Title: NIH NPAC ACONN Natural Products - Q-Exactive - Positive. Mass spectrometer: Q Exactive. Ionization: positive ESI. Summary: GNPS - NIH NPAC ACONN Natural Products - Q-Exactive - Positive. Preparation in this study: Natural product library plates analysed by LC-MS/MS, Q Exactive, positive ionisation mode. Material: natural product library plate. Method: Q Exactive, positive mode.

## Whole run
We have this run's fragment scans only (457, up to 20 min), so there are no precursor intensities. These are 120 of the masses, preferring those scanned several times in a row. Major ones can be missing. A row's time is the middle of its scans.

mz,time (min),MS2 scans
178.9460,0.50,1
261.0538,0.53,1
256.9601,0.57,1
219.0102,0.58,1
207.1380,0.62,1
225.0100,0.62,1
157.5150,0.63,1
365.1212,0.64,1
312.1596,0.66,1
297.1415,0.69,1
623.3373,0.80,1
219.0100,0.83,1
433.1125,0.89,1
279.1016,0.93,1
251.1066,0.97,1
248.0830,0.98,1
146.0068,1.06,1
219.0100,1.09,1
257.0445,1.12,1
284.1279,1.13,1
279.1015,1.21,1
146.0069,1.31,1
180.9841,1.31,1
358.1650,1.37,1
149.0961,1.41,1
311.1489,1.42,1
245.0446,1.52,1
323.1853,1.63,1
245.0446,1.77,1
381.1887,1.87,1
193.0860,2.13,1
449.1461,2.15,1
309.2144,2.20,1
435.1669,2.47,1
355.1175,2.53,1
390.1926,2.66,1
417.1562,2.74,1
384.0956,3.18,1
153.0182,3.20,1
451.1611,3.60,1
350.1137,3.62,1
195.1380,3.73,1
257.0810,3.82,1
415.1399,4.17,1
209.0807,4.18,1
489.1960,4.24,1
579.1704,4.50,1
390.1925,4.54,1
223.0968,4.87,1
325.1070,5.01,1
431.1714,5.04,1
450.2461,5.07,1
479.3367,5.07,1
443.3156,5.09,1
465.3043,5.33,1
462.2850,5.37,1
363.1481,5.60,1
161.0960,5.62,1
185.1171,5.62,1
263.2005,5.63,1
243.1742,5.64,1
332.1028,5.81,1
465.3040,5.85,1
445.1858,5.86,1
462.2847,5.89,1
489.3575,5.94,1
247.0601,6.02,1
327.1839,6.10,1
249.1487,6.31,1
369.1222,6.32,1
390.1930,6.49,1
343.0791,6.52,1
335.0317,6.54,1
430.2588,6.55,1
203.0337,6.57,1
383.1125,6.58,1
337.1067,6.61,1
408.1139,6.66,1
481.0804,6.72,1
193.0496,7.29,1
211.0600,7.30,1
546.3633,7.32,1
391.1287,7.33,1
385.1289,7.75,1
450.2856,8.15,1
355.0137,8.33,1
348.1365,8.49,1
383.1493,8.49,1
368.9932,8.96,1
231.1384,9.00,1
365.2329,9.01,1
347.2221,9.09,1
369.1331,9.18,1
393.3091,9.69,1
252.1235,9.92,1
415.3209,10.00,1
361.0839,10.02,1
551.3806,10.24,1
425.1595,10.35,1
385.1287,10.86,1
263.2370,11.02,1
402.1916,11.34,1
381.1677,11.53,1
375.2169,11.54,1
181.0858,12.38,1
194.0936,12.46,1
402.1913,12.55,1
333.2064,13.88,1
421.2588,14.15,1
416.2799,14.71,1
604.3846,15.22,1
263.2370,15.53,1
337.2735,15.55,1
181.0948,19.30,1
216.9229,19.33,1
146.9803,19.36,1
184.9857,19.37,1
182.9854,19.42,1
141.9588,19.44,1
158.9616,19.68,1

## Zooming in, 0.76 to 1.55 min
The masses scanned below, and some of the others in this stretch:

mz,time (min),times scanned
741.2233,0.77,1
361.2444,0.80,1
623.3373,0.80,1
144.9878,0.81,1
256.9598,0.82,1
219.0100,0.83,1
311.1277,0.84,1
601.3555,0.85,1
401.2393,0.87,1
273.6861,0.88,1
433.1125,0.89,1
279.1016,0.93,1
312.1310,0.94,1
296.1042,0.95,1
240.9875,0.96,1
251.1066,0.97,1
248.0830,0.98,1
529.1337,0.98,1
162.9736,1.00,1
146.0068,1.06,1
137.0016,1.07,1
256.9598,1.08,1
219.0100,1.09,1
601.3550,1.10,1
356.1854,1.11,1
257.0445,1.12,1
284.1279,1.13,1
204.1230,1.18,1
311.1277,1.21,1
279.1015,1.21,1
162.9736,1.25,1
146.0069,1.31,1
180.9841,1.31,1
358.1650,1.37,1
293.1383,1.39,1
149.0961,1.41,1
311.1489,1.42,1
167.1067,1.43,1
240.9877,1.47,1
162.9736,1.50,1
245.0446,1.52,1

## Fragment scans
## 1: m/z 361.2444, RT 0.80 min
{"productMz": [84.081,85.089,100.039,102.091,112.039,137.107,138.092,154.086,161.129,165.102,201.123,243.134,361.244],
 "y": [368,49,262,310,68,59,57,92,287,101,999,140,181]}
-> Fragment formulas: 243.134 C11H19N2O4+, 201.123 C9H17N2O3+, 161.129 C7H17N2O2+, 102.091 C5H12NO+, 100.039 C4H6NO2+, 84.081 C5H10N+. [M+H]+ of C16H32N4O5; best candidate, uncertain: CC(=O)N(O)CCCCCNC(=O)CCC(=O)N(O)CCCCCN. Estimated probability 0.67.
Candidates for C16H32N4O5 [M+H]+, with the chance of each:
- CC(=O)N(O)CCCCCNC(=O)CCC(=O)N(O)CCCCCN 67%
- not listed 33%

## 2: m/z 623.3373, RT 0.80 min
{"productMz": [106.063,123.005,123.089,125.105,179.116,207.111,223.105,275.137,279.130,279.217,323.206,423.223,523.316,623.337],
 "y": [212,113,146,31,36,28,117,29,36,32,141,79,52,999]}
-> Fragment formulas: 223.105 C9H16N2NaO3+, 123.089 C5H12N2Na+, 123.005 C4H4NaO3+, 106.063 C5H9NNa+. Level 2: deferrioxamine E | C27H48N6O9 | [M+Na]+ | O=C1CCC(=O)N(O)CCCCCNC(=O)CCC(=O)N(O)CCCCCNC(=O)CCC(=O)N(O)CCCCCN1

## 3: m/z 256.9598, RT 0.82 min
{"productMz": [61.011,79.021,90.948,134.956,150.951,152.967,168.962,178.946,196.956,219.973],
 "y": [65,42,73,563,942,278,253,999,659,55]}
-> Likely inorganic or metal-containing ion. Estimated probability 0.80.

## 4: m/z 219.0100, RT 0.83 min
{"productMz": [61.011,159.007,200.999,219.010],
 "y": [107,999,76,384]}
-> Candidate ion formulas, none certain: C6H8ClN4OS+, score 0.76; C5H8N4O2PS+, score 0.11. The first would be C6H7ClN4OS as [M+H]+. If C6H8ClN4OS+: fragments: 159.007 C4H4ClN4O+, 61.011 C2H5S+. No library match.

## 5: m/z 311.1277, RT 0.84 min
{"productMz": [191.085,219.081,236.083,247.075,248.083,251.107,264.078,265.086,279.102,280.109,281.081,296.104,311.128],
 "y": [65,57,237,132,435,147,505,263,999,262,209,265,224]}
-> Fragment formulas: 281.081 C17H13O4+, 279.102 C18H15O3+, 265.086 C17H13O3+. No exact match. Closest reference: Terphenyllin, COc1cc(-c2ccc(O)cc2)c(OC)c(O)c1-c1ccc(O)cc1 ([M+H]+ 339.1227), shifted by -27.9949 (-CO). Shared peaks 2, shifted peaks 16. Likely C19H18O4, observed as [M+H]+. The formula is firmer than the structure.

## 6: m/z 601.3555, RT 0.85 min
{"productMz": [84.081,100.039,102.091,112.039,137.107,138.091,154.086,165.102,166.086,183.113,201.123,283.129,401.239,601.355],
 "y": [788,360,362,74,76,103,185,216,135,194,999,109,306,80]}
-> Comes out with scan 2, and together they fit one molecule, C27H48N6O9, as [M+Na]+ there and [M+H]+ here. Assigned ions: 201.123 C9H17N2O3+, 102.091 C5H12NO+, 100.039 C4H6NO2+, 84.081 C5H10N+. deferrioxamine E, C27H48N6O9, [M+H]+, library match (level 2). SMILES O=C1CCC(=O)N(O)CCCCCNC(=O)CCC(=O)N(O)CCCCCNC(=O)CCC(=O)N(O)CCCCCN1

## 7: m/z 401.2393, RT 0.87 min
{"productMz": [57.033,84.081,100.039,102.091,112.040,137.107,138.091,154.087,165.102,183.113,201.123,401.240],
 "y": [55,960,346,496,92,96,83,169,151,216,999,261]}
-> Assigned product ions: 201.123 C9H17N2O3+, 84.081 C5H10N+. Tentative: Bisucaberin (C18H32N4O6, [M+H]+), C1CCCN(O)C(=O)CCC(=O)NCCCCCN(O)C(=O)CCC(=O)NC1, or a close isomer.

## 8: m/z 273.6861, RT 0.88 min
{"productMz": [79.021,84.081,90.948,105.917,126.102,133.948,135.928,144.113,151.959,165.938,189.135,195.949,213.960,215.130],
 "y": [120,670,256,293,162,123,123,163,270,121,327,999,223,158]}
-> No confident formula. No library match.

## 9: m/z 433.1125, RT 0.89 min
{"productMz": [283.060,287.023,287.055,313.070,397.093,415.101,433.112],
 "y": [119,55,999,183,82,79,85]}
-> Assigned product ions: 397.093 C21H17O8+, 313.070 C17H13O6+, 287.055 C15H11O6+, 283.060 C16H11O5+. Ion formula C21H21O10+; adduct and structure open. Estimated probability 0.98.

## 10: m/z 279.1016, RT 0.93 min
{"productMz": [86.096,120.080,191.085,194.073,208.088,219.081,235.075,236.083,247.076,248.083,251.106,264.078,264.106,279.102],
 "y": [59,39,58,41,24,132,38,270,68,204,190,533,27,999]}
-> Fragment formulas: 251.106 C17H15O2+, 247.076 C17H11O2+, 235.075 C16H11O2+, 219.081 C16H11O+, 191.085 C15H11+. Precursor ion composition C18H15O3+; no structure assigned.

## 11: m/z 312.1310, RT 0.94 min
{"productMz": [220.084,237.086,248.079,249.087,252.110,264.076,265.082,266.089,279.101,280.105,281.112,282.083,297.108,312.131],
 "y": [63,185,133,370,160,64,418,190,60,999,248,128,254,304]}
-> Mass differences fit CH4O to 280.105, C2H6O to 266.089, C2H4O2 to 252.110. No confident formula. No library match.

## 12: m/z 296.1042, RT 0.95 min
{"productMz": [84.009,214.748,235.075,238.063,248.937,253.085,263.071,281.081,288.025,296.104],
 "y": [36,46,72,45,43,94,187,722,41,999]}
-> Candidate ion formulas, none certain: C14H19NO4P+, score 0.29. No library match.

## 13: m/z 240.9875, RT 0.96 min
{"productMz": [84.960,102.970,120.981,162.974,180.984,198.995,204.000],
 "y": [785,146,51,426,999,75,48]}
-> Likely inorganic or metal-containing ion. A better scan would help confirm this. Estimated probability 0.78.

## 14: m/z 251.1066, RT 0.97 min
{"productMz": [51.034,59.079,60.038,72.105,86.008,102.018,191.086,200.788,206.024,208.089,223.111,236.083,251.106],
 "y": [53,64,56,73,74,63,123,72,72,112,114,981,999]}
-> Fragment formulas: 223.111 C16H15O+, 191.086 C15H11+. Ion formula C17H15O2+; adduct and structure open. Estimated probability 0.94.
Candidates for C17H14O2 [M+H]+, with the chance of each:
- 9-methoxy-5,6-dihydronaphtho[1,2-b][1]benzofuran, COc1ccc2c3c(oc2c1)-c1ccccc1CC3 8%
- 3-methoxy-5,6-dihydronaphtho[1,2-b][1]benzofuran, COc1ccc2c(c1)CCc1c-2oc2ccccc12 4%
- 3-methyl-9,10-dihydrobenzo[b]oxanthrene, Cc1ccc2c(c1)Oc1cc3c(cc1O2)CCC=C3 4%
- not listed 84%

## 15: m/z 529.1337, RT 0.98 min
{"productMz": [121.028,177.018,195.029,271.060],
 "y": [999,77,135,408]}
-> Assigned product ions: 271.060 C15H11O5+, 121.028 C7H5O2+. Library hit: 3-[2-O-(4-Hydroxybenzoyl)-beta-D-glucopyranosyl]-2,4,4',6-tetrahydroxybenzophenone; C26H24O12; [M+H]+; O=C(OC1C(c2c(O)cc(O)c(C(=O)c3ccc(O)cc3)c2O)OC(CO)C(O)C1O)c1ccc(O)cc1.

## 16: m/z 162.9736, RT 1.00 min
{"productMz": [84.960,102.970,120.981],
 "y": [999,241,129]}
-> Likely inorganic or metal-containing ion. Estimated probability 0.80.

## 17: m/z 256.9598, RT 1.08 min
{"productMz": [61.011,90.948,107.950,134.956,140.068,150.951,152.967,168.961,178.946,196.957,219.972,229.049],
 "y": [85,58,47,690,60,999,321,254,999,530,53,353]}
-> Likely inorganic or metal-containing ion. Estimated probability 0.80.

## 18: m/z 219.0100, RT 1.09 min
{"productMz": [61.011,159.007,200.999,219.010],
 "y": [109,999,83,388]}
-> Candidate ion formulas, none certain: C6H8ClN4OS+, score 0.31; C5H8N4O2PS+, score 0.13. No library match.

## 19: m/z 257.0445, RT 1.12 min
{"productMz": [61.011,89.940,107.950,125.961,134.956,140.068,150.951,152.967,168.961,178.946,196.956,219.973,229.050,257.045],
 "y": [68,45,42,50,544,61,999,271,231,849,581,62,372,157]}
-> Likely inorganic or metal-containing ion. Estimated probability 0.80.

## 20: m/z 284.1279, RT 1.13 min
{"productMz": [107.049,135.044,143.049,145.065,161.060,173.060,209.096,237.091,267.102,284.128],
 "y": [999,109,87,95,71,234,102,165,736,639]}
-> Fragment formulas: 267.102 C17H15O3+, 173.060 C11H9O2+, 107.049 C7H7O+. Ion formula C17H18NO3+; adduct and structure open. Estimated probability 1.00.

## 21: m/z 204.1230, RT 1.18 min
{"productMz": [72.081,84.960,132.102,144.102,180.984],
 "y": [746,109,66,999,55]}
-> Assigned product ions: 144.102 C7H14NO2+, 72.081 C4H10N+. Ion formula C9H18NO4+; adduct and structure open. Estimated probability 1.00.

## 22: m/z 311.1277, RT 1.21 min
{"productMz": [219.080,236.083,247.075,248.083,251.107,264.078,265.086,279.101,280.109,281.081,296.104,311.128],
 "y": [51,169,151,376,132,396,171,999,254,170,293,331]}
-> Assigned product ions: 279.101 C18H15O3+, 265.086 C17H13O3+. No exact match. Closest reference: Terphenyllin, COc1cc(-c2ccc(O)cc2)c(OC)c(O)c1-c1ccc(O)cc1 ([M+H]+ 339.1227), shifted by -27.9949 (-CO). (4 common, 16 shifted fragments) Formula C19H18O4, [M+H]+. The scaffold is a hypothesis.

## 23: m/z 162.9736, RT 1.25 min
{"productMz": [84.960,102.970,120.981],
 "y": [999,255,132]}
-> Likely inorganic or metal-containing ion. Estimated probability 0.80.

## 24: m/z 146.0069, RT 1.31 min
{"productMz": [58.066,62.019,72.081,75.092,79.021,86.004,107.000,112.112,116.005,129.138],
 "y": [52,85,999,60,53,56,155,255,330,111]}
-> No confident formula. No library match.

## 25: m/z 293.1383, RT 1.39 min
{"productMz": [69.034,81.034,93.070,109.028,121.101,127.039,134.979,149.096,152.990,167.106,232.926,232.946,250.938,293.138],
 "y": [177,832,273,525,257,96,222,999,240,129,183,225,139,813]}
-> Assigned product ions: 149.096 C10H13O+, 121.101 C9H13+, 109.028 C6H5O2+, 93.070 C7H9+, 81.034 C5H5O+, 69.034 C4H5O+. Ion formula C16H21O5+; adduct and structure open. Estimated probability 0.95.

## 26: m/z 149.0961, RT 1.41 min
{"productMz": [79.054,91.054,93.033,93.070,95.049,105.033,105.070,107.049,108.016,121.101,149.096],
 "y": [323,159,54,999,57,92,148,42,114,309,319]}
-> Fragments: 121.101 C9H13+, 105.070 C8H9+, 105.033 C7H5O+, 93.070 C7H9+, 91.054 C7H7+, 79.054 C6H7+. Ion formula C10H13O+; adduct and structure open. Estimated probability 1.00.

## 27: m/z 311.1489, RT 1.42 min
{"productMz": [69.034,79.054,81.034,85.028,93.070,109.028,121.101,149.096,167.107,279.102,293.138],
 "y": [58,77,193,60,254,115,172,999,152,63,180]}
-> Peaks explained: 293.138 C16H21O5+, 167.107 C10H15O2+, 149.096 C10H13O+, 121.101 C9H13+, 93.070 C7H9+, 81.034 C5H5O+. Ion formula C16H23O6+; adduct and structure open. Estimated probability 1.00.
Candidates for C16H26O8 [M+H-2H2O]+, with the chance of each:
- CC(C)(O)C1CC=C(C(=O)OCC(O)C(O)C(O)C(O)C=O)CC1 9%
- Eucalmaidin a, CC(C)(O)C1CC=C(C(=O)OCC2OC(O)C(O)C(O)C2O)CC1 5%
- not listed 86%

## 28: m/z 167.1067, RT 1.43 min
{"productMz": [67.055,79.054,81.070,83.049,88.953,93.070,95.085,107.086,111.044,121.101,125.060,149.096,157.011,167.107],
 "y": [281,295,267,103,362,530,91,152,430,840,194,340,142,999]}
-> Peaks explained: 121.101 C9H13+, 93.070 C7H9+. Ion formula C10H15O2+; adduct and structure open. Estimated probability 1.00.

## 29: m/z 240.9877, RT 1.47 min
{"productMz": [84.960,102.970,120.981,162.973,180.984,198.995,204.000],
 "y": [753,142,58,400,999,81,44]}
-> Likely inorganic or metal-containing ion. A better scan would help confirm this. Estimated probability 0.78.

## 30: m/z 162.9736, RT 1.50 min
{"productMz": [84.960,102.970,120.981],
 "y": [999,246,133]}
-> Likely inorganic or metal-containing ion. Estimated probability 0.80.

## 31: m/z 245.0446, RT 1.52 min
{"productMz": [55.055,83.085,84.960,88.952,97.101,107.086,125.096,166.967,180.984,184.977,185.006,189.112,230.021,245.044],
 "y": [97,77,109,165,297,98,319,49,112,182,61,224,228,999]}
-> Tentative composition C13H9O5+. Another ion of the same compound would help confirm this.

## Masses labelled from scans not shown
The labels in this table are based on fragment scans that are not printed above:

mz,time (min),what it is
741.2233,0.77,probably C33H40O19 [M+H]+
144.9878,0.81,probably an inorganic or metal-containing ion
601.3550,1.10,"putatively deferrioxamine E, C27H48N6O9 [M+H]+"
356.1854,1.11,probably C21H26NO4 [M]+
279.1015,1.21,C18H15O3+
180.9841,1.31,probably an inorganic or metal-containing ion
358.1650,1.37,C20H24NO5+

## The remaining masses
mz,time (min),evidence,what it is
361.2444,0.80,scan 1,"tentatively CC(=O)N(O)CCCCCNC(=O)CCC(=O)N(O)CCCCCN, C16H32N4O5 [M+H]+"
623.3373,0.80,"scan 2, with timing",probably [M+Na]+ of the molecule that gives 601.3555 (putatively deferrioxamine E)
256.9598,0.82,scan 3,probably an inorganic or metal-containing ion
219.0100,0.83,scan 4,unlabelled
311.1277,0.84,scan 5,probably C19H18O4 [M+H]+
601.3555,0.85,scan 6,"putatively deferrioxamine E, C27H48N6O9 [M+H]+"
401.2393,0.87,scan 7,"tentatively Bisucaberin or an isomer, C18H32N4O6 [M+H]+"
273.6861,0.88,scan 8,unlabelled
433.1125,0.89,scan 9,C21H21O10+
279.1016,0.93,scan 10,C18H15O3+
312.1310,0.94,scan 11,unlabelled
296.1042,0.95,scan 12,unlabelled
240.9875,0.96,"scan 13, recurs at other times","probably an inorganic or metal-containing ion (perhaps background, or a peak's tail)"
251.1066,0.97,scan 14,C17H15O2+
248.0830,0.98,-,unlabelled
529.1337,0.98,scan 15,"putatively 3-[2-O-(4-Hydroxybenzoyl)-beta-D-glucopyranosyl]-2,4,4',6-tetrahydroxybenzophenone, C26H24O12 [M+H]+"
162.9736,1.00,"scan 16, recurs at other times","probably an inorganic or metal-containing ion (perhaps background, or a peak's tail)"
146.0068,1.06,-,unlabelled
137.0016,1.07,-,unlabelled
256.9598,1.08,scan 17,probably an inorganic or metal-containing ion
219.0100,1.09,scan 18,unlabelled
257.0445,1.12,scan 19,probably an inorganic or metal-containing ion
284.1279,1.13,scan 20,C17H18NO3+
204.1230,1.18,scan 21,C9H18NO4+
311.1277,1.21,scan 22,probably C19H18O4 [M+H]+
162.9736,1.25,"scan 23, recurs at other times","probably an inorganic or metal-containing ion (perhaps background, or a peak's tail)"
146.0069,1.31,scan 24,unlabelled
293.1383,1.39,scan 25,C16H21O5+
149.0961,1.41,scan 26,C10H13O+
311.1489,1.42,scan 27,C16H23O6+
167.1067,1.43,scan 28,C10H15O2+
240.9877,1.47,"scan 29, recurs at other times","probably an inorganic or metal-containing ion (perhaps background, or a peak's tail)"
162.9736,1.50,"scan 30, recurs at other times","probably an inorganic or metal-containing ion (perhaps background, or a peak's tail)"
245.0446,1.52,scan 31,tentatively C13H9O5+

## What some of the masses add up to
- At 0.85 min, 2 masses probably come from one molecule, putatively deferrioxamine E (C27H48N6O9): 601.3555 [M+H]+ and 623.3373 [M+Na]+.